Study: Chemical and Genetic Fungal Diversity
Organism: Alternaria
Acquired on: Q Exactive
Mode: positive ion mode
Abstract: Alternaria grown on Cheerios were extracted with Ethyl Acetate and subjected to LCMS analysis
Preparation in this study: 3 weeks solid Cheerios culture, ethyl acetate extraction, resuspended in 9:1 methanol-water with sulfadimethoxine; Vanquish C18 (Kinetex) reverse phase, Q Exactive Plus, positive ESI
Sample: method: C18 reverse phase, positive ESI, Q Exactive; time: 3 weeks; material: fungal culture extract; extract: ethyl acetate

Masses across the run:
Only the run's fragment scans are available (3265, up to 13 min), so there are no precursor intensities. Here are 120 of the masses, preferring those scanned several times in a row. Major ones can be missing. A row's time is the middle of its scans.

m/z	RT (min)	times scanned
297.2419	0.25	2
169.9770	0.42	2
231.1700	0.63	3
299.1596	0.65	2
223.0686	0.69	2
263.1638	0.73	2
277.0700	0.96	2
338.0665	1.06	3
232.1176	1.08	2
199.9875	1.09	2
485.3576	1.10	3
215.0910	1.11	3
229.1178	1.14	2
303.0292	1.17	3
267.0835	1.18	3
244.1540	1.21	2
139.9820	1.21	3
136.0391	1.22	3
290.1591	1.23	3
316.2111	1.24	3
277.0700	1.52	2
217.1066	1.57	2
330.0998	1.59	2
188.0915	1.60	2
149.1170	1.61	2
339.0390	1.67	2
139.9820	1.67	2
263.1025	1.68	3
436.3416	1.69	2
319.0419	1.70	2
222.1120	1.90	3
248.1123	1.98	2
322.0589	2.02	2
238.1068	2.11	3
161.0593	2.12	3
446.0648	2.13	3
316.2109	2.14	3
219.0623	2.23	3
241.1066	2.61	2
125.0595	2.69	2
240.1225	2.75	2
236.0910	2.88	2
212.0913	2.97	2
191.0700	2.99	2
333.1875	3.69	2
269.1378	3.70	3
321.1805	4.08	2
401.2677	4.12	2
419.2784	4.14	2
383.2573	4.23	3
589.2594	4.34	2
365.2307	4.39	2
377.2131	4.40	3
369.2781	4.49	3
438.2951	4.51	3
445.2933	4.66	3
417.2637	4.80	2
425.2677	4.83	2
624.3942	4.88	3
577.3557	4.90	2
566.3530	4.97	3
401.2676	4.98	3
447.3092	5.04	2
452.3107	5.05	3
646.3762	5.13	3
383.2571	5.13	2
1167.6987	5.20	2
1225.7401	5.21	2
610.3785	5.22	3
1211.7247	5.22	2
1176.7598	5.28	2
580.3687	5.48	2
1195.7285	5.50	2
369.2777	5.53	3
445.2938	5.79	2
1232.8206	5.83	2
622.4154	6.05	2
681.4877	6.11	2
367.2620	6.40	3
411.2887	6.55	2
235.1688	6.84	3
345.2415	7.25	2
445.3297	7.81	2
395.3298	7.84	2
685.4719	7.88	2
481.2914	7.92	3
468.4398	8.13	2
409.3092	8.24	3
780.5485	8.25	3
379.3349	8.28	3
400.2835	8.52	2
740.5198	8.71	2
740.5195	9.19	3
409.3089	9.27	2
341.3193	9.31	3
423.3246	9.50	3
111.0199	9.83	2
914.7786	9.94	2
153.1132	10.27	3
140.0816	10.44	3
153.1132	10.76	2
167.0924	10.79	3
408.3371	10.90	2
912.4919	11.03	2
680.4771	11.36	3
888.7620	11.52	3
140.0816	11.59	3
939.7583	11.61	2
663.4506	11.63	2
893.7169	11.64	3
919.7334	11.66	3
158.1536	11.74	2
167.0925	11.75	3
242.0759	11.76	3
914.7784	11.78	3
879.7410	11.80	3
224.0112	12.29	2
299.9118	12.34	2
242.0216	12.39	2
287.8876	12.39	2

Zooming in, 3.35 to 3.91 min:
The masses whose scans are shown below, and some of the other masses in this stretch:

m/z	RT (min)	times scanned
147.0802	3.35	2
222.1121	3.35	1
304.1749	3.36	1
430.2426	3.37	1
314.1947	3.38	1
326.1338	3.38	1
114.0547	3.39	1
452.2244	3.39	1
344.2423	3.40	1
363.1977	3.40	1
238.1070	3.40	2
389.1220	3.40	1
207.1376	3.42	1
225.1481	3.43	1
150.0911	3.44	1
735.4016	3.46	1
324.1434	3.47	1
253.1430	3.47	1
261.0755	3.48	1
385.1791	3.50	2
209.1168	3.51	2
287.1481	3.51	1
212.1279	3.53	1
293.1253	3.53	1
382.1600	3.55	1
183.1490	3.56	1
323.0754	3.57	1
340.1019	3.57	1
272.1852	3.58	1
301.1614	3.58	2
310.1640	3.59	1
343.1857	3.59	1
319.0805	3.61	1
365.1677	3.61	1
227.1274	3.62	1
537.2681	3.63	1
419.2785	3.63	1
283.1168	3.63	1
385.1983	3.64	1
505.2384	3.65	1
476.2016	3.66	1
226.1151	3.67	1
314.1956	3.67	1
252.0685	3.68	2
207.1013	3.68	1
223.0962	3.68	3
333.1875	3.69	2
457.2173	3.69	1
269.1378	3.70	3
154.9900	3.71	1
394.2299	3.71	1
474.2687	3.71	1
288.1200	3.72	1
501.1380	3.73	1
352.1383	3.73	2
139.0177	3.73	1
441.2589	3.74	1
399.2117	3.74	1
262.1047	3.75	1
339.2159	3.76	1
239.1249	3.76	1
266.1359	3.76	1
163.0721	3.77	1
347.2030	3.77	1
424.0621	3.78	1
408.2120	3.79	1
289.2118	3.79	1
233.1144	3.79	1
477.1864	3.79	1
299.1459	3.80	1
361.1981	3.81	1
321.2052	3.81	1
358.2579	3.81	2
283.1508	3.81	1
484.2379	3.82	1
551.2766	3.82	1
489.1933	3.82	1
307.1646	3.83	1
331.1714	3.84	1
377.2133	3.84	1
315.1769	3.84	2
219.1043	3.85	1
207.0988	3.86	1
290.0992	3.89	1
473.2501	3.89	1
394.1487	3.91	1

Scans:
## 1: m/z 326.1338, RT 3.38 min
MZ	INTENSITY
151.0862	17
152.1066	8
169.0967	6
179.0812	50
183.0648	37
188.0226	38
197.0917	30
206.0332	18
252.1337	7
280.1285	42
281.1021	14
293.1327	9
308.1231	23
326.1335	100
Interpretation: Peaks explained: 280.1285 C13H18N3O4+, 183.0648 C9H11O4+, 179.0812 C9H11N2O2+. Ion C14H20N3O6+, likely [M+H]+ of C14H19N3O6; structure open. Likely class: Carboxylic acids and derivatives.

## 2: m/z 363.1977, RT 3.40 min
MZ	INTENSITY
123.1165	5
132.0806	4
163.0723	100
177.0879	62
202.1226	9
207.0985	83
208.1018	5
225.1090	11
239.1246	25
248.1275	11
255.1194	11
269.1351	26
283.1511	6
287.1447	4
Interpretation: Ion C13H27N6O6+, likely [M+H]+ of C13H26N6O6; structure open. Likely class: Organonitrogen compounds.
Chance of each structure for C13H26N6O6 [M+H]+:
COCN(CO)c1nc(N(CO)COC)nc(N(COC)COC)n1 (0.46)
COCN(COC)c1nc(N(CO)CO)nc(N(COC)COC)n1 (0.23)
other (0.31)

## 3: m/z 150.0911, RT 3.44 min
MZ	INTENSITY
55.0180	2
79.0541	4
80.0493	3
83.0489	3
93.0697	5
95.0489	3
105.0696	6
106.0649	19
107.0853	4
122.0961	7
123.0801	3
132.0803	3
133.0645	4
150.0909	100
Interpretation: Assigned ions: 122.0961 C8H12N+, 106.0649 C7H8N+, 105.0696 C8H9+, 93.0697 C7H9+. Ion formula C9H12NO+; adduct and structure open.

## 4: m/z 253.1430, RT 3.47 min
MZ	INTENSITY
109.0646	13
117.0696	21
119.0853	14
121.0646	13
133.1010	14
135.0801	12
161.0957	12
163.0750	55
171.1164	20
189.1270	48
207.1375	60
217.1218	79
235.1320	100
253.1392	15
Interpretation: Assigned product ions: 235.1320 C14H19O3+, 217.1218 C14H17O2+, 207.1375 C13H19O2+. Ion C14H21O4+, likely [M+H]+ of C14H20O4; structure open.

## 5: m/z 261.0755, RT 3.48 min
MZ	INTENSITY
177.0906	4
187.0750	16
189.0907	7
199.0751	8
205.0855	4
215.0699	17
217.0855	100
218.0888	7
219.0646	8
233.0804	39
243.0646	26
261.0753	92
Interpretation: Peaks explained: 243.0646 C14H11O4+, 233.0804 C13H13O4+, 217.0855 C13H13O3+. Ion C14H13O5+, likely [M+H]+ of C14H12O5; structure open.
Chance of each structure:
1-deoxyrubralactone, COc1cc(O)c2c(=O)oc3c(c2c1)C(C)CC3=O as [M+H]+ (0.19)
Alternarienonic acid, COc1cc(O)c(C(=O)O)c(C2=C(C)CC(O)C2=O)c1 as [M+H-H2O]+ (0.07)
other (0.74)

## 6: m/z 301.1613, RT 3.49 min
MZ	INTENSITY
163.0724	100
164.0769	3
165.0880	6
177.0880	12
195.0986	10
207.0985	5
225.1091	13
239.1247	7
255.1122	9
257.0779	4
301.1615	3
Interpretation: Peaks explained: 225.1091 C8H13N6O2+, 195.0986 C7H11N6O+, 163.0724 C6H7N6+. Ion C11H21N6O4+, likely [M+H]+ of C11H20N6O4; structure open.
Chance of each structure:
COCNc1nc(N(CO)COC)nc(N(CO)COC)n1 as [M+H-H2O]+ (0.18)
COCNc1nc(NC(C)=O)nc(N(COC)COC)n1 as [M+H]+ (0.07)
COCN(CO)c1nc(NCO)nc(N(COC)COC)n1 as [M+H-H2O]+ (0.06)
COCNc1nc(N(C)COC)nc(N(C=O)COC)n1 as [M+H]+ (0.04)
other (0.65)

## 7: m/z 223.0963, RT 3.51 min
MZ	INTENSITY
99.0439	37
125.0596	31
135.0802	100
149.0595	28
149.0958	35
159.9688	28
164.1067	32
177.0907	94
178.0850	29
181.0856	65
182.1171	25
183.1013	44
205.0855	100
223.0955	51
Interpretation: Assigned ions: 205.0855 C12H13O3+, 181.0856 C10H13O3+, 177.0907 C11H13O2+, 135.0802 C9H11O+. Ion C12H15O4+, likely [M+H]+ of C12H14O4; structure open.

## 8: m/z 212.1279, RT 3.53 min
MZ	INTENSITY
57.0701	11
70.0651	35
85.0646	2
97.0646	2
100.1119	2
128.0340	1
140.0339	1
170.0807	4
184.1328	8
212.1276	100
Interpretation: Peaks explained: 184.1328 C10H18NO2+, 170.0807 C8H12NO3+, 70.0651 C4H8N+, 57.0701 C4H9+. Ion formula C11H18NO3+; adduct and structure open.

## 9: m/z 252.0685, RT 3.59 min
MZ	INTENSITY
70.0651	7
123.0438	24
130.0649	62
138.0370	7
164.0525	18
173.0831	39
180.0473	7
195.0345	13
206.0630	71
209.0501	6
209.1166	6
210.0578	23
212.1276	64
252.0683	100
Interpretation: Fragment formulas: 210.0578 C10H12NO2S+, 206.0630 C11H12NOS+, 180.0473 C9H10NOS+, 164.0525 C9H10NS+, 130.0649 C9H8N+, 123.0438 C7H7O2+. Ion C12H14NO3S+, likely [M+H]+ of C12H13NO3S; structure open.

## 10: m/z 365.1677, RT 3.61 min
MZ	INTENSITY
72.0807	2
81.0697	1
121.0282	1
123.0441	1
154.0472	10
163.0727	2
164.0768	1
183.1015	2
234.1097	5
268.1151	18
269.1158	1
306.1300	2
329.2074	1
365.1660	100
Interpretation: Fragment formulas: 268.1151 C11H19NNaO5+, 234.1097 C11H17NNaO3+, 154.0472 C5H9NNaO3+. Ion C16H26N2NaO6+, likely [M+Na]+ of C16H26N2O6; structure open. Likely class: Carboxylic acids and derivatives.

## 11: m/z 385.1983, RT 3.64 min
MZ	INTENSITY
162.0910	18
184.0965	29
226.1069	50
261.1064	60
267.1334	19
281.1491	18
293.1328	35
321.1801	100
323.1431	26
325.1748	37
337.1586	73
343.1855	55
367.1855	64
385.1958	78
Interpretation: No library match. No formula scored well.

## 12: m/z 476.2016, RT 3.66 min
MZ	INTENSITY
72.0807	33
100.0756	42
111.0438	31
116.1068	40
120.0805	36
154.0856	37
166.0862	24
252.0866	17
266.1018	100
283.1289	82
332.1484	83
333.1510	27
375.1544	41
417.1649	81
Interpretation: Peaks explained: 332.1484 C18H22NO5+, 283.1289 C13H19N2O5+, 266.1018 C13H16NO5+. Ion formula probably C23H30N3O8+.

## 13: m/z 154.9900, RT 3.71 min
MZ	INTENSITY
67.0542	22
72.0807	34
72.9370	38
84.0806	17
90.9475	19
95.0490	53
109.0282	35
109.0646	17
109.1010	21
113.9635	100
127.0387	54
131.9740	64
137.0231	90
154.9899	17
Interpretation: Probably not a sample metabolite as such: iron adduct ion, FeC4H7N2O+.

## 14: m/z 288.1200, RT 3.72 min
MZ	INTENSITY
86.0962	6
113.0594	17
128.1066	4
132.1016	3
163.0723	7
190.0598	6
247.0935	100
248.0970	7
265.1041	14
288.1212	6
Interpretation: Ion formula probably C14H19NNaO4+. This ion alone may not settle the call.

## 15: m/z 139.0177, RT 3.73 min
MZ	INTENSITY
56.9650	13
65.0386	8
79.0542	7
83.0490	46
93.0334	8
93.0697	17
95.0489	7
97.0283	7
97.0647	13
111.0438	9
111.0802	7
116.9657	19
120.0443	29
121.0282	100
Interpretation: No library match. No formula scored well. By mass alone: 65.0386 C5H5+.

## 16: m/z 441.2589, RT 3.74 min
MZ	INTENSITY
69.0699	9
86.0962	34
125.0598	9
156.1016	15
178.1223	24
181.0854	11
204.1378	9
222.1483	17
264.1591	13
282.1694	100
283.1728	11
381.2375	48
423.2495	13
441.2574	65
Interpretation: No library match. Ranked ion formulas (unconfirmed): C22H37N2O7+, score 0.88. If right, neutral C22H36N2O7, [M+H]+. Under C22H37N2O7+: assigned product ions: 381.2375 C20H33N2O5+, 282.1694 C15H24NO4+, 222.1483 C13H20NO2+, 178.1223 C11H16NO+, 156.1016 C8H14NO2+, 86.0962 C5H12N+. Precursor loses H2O to 423.2495, C2H4O2 to 381.2375.

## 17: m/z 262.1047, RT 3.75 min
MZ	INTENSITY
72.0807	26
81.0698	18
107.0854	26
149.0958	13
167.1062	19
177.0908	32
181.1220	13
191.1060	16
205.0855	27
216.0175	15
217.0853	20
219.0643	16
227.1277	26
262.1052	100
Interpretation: Ion C12H17NNaO4+, likely [M+Na]+ of C12H17NO4; structure open. A better scan would help confirm this.
Chance of each structure for C12H17NO4 [M+Na]+:
Dihydroisoflavipucine, Cc1cc2c(c(=O)[nH]1)OC(C(O)CC(C)C)O2 (0.12)
other (0.88)

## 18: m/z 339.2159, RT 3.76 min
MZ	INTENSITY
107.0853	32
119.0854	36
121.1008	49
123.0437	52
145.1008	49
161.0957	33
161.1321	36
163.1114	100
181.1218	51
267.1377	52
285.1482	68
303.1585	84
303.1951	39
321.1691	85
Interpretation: Assigned ions: 181.1218 C11H17O2+, 163.1114 C11H15O+, 123.0437 C7H7O2+. Ion C19H31O5+, likely [M+H]+ of C19H30O5; structure open.

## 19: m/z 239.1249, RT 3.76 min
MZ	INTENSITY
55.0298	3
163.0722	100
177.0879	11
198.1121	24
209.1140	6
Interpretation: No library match. Ranked ion formulas (unconfirmed): C11H20NaO4+, score 0.12.

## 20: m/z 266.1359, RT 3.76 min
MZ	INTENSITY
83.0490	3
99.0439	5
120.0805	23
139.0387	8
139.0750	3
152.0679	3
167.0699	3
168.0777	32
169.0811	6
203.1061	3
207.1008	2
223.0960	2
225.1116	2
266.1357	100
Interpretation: Ion formula probably C12H21NNaO4+. This ion alone may not settle the call.

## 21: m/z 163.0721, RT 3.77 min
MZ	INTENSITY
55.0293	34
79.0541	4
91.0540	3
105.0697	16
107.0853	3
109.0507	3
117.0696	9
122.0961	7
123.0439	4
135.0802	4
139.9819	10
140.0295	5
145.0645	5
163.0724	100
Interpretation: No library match. No formula scored well. By mass alone: 109.0507 C4H5N4+, 107.0853 C8H11+, 91.0540 C7H7+, 79.0541 C6H7+, 55.0293 C2H3N2+.

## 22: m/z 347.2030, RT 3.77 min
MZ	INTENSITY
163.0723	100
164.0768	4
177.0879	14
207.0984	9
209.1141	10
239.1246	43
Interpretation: Fragments: 177.0879 C7H9N6+, 163.0723 C6H7N6+. [M+H]+ of C13H26N6O5; best candidate, uncertain: COCNc1nc(N(COC)COC)nc(N(COC)COC)n1. Likely class: Triazines.
Chance of each structure for C13H26N6O5 [M+H]+:
COCNc1nc(N(COC)COC)nc(N(COC)COC)n1 (0.69)
other (0.31)

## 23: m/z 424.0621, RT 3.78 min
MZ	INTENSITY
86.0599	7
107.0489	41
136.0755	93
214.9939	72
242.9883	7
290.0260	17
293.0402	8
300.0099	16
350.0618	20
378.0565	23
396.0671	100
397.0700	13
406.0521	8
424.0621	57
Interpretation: Fragment formulas: 396.0671 C16H18N3O5S2+, 136.0755 C8H10NO+, 107.0489 C7H7O+. Ion C17H18N3O6S2+, likely [M+H]+ of C17H17N3O6S2; structure open.

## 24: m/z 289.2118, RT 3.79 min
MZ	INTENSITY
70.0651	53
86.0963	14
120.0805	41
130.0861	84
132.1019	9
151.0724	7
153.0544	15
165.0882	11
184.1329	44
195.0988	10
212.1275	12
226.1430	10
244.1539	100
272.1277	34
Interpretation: Ion formula probably C14H29N2O4+.

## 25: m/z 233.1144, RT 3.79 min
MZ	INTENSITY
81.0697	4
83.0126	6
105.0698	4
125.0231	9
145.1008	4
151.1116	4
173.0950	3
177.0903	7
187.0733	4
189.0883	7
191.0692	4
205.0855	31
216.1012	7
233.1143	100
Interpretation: Ion formula probably C12H18NaO3+. A better scan would help confirm this.

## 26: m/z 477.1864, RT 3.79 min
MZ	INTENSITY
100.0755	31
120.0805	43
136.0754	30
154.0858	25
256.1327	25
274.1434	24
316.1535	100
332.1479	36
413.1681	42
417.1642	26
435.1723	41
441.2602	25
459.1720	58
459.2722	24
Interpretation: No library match. No formula scored well. Precursor loses C2H4O2 to 417.1642. By mass alone: 154.0858 C8H12NO2+, 136.0754 C8H10NO+, 120.0805 C8H10N+, 100.0755 C5H10NO+.

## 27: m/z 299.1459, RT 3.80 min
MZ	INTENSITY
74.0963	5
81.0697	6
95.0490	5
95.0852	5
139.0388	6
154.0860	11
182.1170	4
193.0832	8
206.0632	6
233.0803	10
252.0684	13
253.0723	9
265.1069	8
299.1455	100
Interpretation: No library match. No formula scored well. By mass alone: 154.0860 C8H12NO2+, 95.0852 C7H11+, 95.0490 C6H7O+, 81.0697 C6H9+, 74.0963 C4H12N+.

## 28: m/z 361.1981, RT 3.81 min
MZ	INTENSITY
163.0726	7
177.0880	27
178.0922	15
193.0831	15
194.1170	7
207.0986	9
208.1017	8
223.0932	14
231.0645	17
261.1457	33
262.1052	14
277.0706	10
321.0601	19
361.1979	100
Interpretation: Elutes with scan 18, and together they fit one molecule, C19H30O5, as [M+H]+ there and [M+Na]+ here. The ion is then C19H30NaO5+.

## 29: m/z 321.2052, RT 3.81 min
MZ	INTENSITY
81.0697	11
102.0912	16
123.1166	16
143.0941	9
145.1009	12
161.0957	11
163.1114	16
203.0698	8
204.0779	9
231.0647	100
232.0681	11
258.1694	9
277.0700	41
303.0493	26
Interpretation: Ion formula C19H29O4+; adduct and structure open. A better scan would help confirm this. Much of the strong signal is not assigned to this ion.

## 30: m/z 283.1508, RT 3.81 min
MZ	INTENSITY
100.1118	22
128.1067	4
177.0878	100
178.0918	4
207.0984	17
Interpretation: Ion formula probably C13H24NaO5+. May be an in-source fragment.

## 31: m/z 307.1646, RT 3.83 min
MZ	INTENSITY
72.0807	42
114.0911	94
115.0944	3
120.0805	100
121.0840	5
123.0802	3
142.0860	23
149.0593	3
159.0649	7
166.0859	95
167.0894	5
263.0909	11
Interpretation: Fragments: 166.0859 C9H12NO2+, 120.0805 C8H10N+. Tentatively Acetyl-valyl-phenylalanine, CC(=O)NC(C(=O)NC(Cc1ccccc1)C(=O)O)C(C)C or a related isomer (C16H22N2O4, [M+H]+). Likely class: Carboxylic acids and derivatives.

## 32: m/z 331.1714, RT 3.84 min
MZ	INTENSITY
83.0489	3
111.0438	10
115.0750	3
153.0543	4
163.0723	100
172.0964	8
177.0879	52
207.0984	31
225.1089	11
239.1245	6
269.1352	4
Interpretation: Peaks explained: 225.1089 C8H13N6O2+, 177.0879 C7H9N6+, 163.0723 C6H7N6+. Ion formula probably C12H23N6O5+.
Chance of each structure:
COCN(COC)c1nc(NC=O)nc(N(COC)COC)n1 as [M+H]+ (0.08)
COCN(CO)c1nc(N(CO)COC)nc(N(CO)COC)n1 as [M+H-H2O]+ (0.06)
COCN(CO)c1nc(N(CO)CO)nc(N(COC)COC)n1 as [M+H-H2O]+ (0.03)
other (0.83)

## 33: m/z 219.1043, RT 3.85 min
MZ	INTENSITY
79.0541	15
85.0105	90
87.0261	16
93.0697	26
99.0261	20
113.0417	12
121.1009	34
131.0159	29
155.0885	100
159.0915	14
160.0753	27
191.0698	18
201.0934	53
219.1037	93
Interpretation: Assigned product ions: 201.0934 C10H17O2S+, 155.0885 C9H15S+, 131.0159 C5H7O2S+, 121.1009 C9H13+, 93.0697 C7H9+, 85.0105 C4H5S+. Ion C10H19O3S+, likely [M+H]+ of C10H18O3S; structure open.

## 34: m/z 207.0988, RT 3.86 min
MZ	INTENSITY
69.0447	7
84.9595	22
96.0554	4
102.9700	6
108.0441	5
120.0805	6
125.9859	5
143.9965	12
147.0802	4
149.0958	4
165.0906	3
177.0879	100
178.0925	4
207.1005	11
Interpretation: Ion formula probably C10H16NaO3+. A better scan would help confirm this.

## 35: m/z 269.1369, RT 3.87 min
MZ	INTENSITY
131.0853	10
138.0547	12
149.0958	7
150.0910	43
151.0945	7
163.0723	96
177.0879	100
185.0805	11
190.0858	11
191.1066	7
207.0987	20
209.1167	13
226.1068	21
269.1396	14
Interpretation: Ion formula C14H21O5+; adduct and structure open. A better scan would help confirm this. Much of the strong signal is not assigned to this ion.

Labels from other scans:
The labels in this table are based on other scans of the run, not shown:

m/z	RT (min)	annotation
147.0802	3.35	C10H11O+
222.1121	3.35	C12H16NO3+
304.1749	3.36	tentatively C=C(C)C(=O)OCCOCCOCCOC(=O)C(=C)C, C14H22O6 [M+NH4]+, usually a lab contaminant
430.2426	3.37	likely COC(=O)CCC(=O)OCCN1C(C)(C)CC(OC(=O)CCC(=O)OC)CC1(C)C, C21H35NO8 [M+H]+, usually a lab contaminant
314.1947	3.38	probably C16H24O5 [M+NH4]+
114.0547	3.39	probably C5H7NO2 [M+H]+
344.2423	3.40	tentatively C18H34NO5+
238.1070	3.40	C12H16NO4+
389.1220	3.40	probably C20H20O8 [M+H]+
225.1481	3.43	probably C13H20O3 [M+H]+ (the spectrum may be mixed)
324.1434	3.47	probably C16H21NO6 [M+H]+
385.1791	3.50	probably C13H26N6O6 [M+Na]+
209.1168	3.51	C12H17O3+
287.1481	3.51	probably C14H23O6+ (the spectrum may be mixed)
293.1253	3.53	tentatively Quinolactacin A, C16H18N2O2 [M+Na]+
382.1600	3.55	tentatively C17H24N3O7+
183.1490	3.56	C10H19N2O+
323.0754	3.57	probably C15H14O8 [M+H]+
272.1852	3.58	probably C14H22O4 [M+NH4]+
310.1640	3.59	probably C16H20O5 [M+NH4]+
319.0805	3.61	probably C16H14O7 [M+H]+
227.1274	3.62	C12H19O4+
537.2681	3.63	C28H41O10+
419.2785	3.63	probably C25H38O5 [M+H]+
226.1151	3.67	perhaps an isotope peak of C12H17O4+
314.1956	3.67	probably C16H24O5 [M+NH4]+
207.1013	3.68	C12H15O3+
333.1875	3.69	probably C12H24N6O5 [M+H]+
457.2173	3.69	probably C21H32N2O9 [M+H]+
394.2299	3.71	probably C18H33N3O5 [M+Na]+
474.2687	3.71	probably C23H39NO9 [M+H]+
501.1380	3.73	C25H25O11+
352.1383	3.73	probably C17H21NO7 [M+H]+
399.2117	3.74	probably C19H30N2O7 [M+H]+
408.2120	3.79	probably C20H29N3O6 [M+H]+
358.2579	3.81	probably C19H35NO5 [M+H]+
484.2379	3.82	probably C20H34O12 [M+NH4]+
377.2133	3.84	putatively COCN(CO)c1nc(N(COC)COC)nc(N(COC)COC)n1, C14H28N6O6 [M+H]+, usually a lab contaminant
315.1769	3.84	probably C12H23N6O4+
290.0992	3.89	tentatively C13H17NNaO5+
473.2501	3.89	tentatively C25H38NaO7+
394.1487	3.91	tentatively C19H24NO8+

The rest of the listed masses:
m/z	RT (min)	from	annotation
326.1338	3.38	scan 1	probably C14H19N3O6 [M+H]+
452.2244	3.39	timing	probably [M+Na]+ of the molecule that gives 430.2426 (C21H35NO8), usually a lab contaminant
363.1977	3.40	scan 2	probably C13H26N6O6 [M+H]+
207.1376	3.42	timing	probably [M+H-H2O]+ of the molecule that gives 225.1481 (C13H20O3)
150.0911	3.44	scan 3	C9H12NO+
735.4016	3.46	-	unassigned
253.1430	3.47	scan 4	probably C14H20O4 [M+H]+
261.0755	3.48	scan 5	probably C14H12O5 [M+H]+
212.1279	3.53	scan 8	C11H18NO3+
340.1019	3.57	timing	probably [M+NH4]+ of the molecule that gives 323.0754 (C15H14O8)
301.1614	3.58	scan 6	probably C11H20N6O4 [M+H]+
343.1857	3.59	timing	probably [M+H]+ of the molecule that gives 365.1677 (C16H26N2O6)
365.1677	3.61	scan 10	probably C16H26N2O6 [M+Na]+
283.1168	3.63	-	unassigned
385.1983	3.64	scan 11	unassigned
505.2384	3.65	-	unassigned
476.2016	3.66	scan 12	tentatively C23H30N3O8+
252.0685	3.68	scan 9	probably C12H13NO3S [M+H]+
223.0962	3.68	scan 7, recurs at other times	probably C12H14O4 [M+H]+ (perhaps background, or a peak's tail)
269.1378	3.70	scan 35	probably C14H21O5+ (the spectrum may be mixed)
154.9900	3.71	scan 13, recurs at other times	probably an iron adduct ion (perhaps background, or a peak's tail)
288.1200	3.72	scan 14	tentatively C14H19NNaO4+
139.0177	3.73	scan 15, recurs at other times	unassigned (perhaps background, or a peak's tail)
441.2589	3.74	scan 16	unassigned
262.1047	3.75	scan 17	probably C12H17NO4 [M+Na]+
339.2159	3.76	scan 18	probably C19H30O5 [M+H]+
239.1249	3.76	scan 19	unassigned
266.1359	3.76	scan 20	tentatively C12H21NNaO4+
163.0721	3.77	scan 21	unassigned
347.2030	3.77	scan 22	tentatively COCNc1nc(N(COC)COC)nc(N(COC)COC)n1, C13H26N6O5 [M+H]+, usually a lab contaminant
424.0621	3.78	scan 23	probably C17H17N3O6S2 [M+H]+
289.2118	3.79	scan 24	tentatively C14H29N2O4+
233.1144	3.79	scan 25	tentatively C12H18NaO3+
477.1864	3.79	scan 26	unassigned
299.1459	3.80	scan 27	unassigned
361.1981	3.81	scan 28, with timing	probably [M+Na]+ of the molecule that gives 339.2159 (C19H30O5)
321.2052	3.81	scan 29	probably C19H29O4+ (the spectrum may be mixed)
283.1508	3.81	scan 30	tentatively C13H24NaO5+
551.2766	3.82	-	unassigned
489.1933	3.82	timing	probably [M+Na]+ of the molecule that gives 484.2379 (C20H34O12)
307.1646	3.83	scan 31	tentatively Acetyl-valyl-phenylalanine or an isomer, C16H22N2O4 [M+H]+
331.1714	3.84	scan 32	tentatively C12H23N6O5+
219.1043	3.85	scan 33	probably C10H18O3S [M+H]+
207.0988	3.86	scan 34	tentatively C10H16NaO3+

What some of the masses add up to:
- At 3.37 min, 2 masses probably come from one molecule, likely COC(=O)CCC(=O)OCCN1C(C)(C)CC(OC(=O)CCC(=O)OC)CC1(C)C (C21H35NO8), usually a lab contaminant: 430.2426 [M+H]+ and 452.2244 [M+Na]+.
- At 3.43 min, 2 masses probably come from one molecule, C13H20O3: 225.1481 [M+H]+ and 207.1376 [M+H-H2O]+.
- At 3.57 min, 2 masses probably come from one molecule, C15H14O8: 323.0754 [M+H]+ and 340.1019 [M+NH4]+.
- At 3.61 min, 2 masses probably come from one molecule, C16H26N2O6: 365.1677 [M+Na]+ and 343.1857 [M+H]+.
- At 3.76 min, 2 masses probably come from one molecule, C19H30O5: 339.2159 [M+H]+ and 361.1981 [M+Na]+.
- At 3.82 min, 2 masses probably come from one molecule, C20H34O12: 484.2379 [M+NH4]+ and 489.1933 [M+Na]+.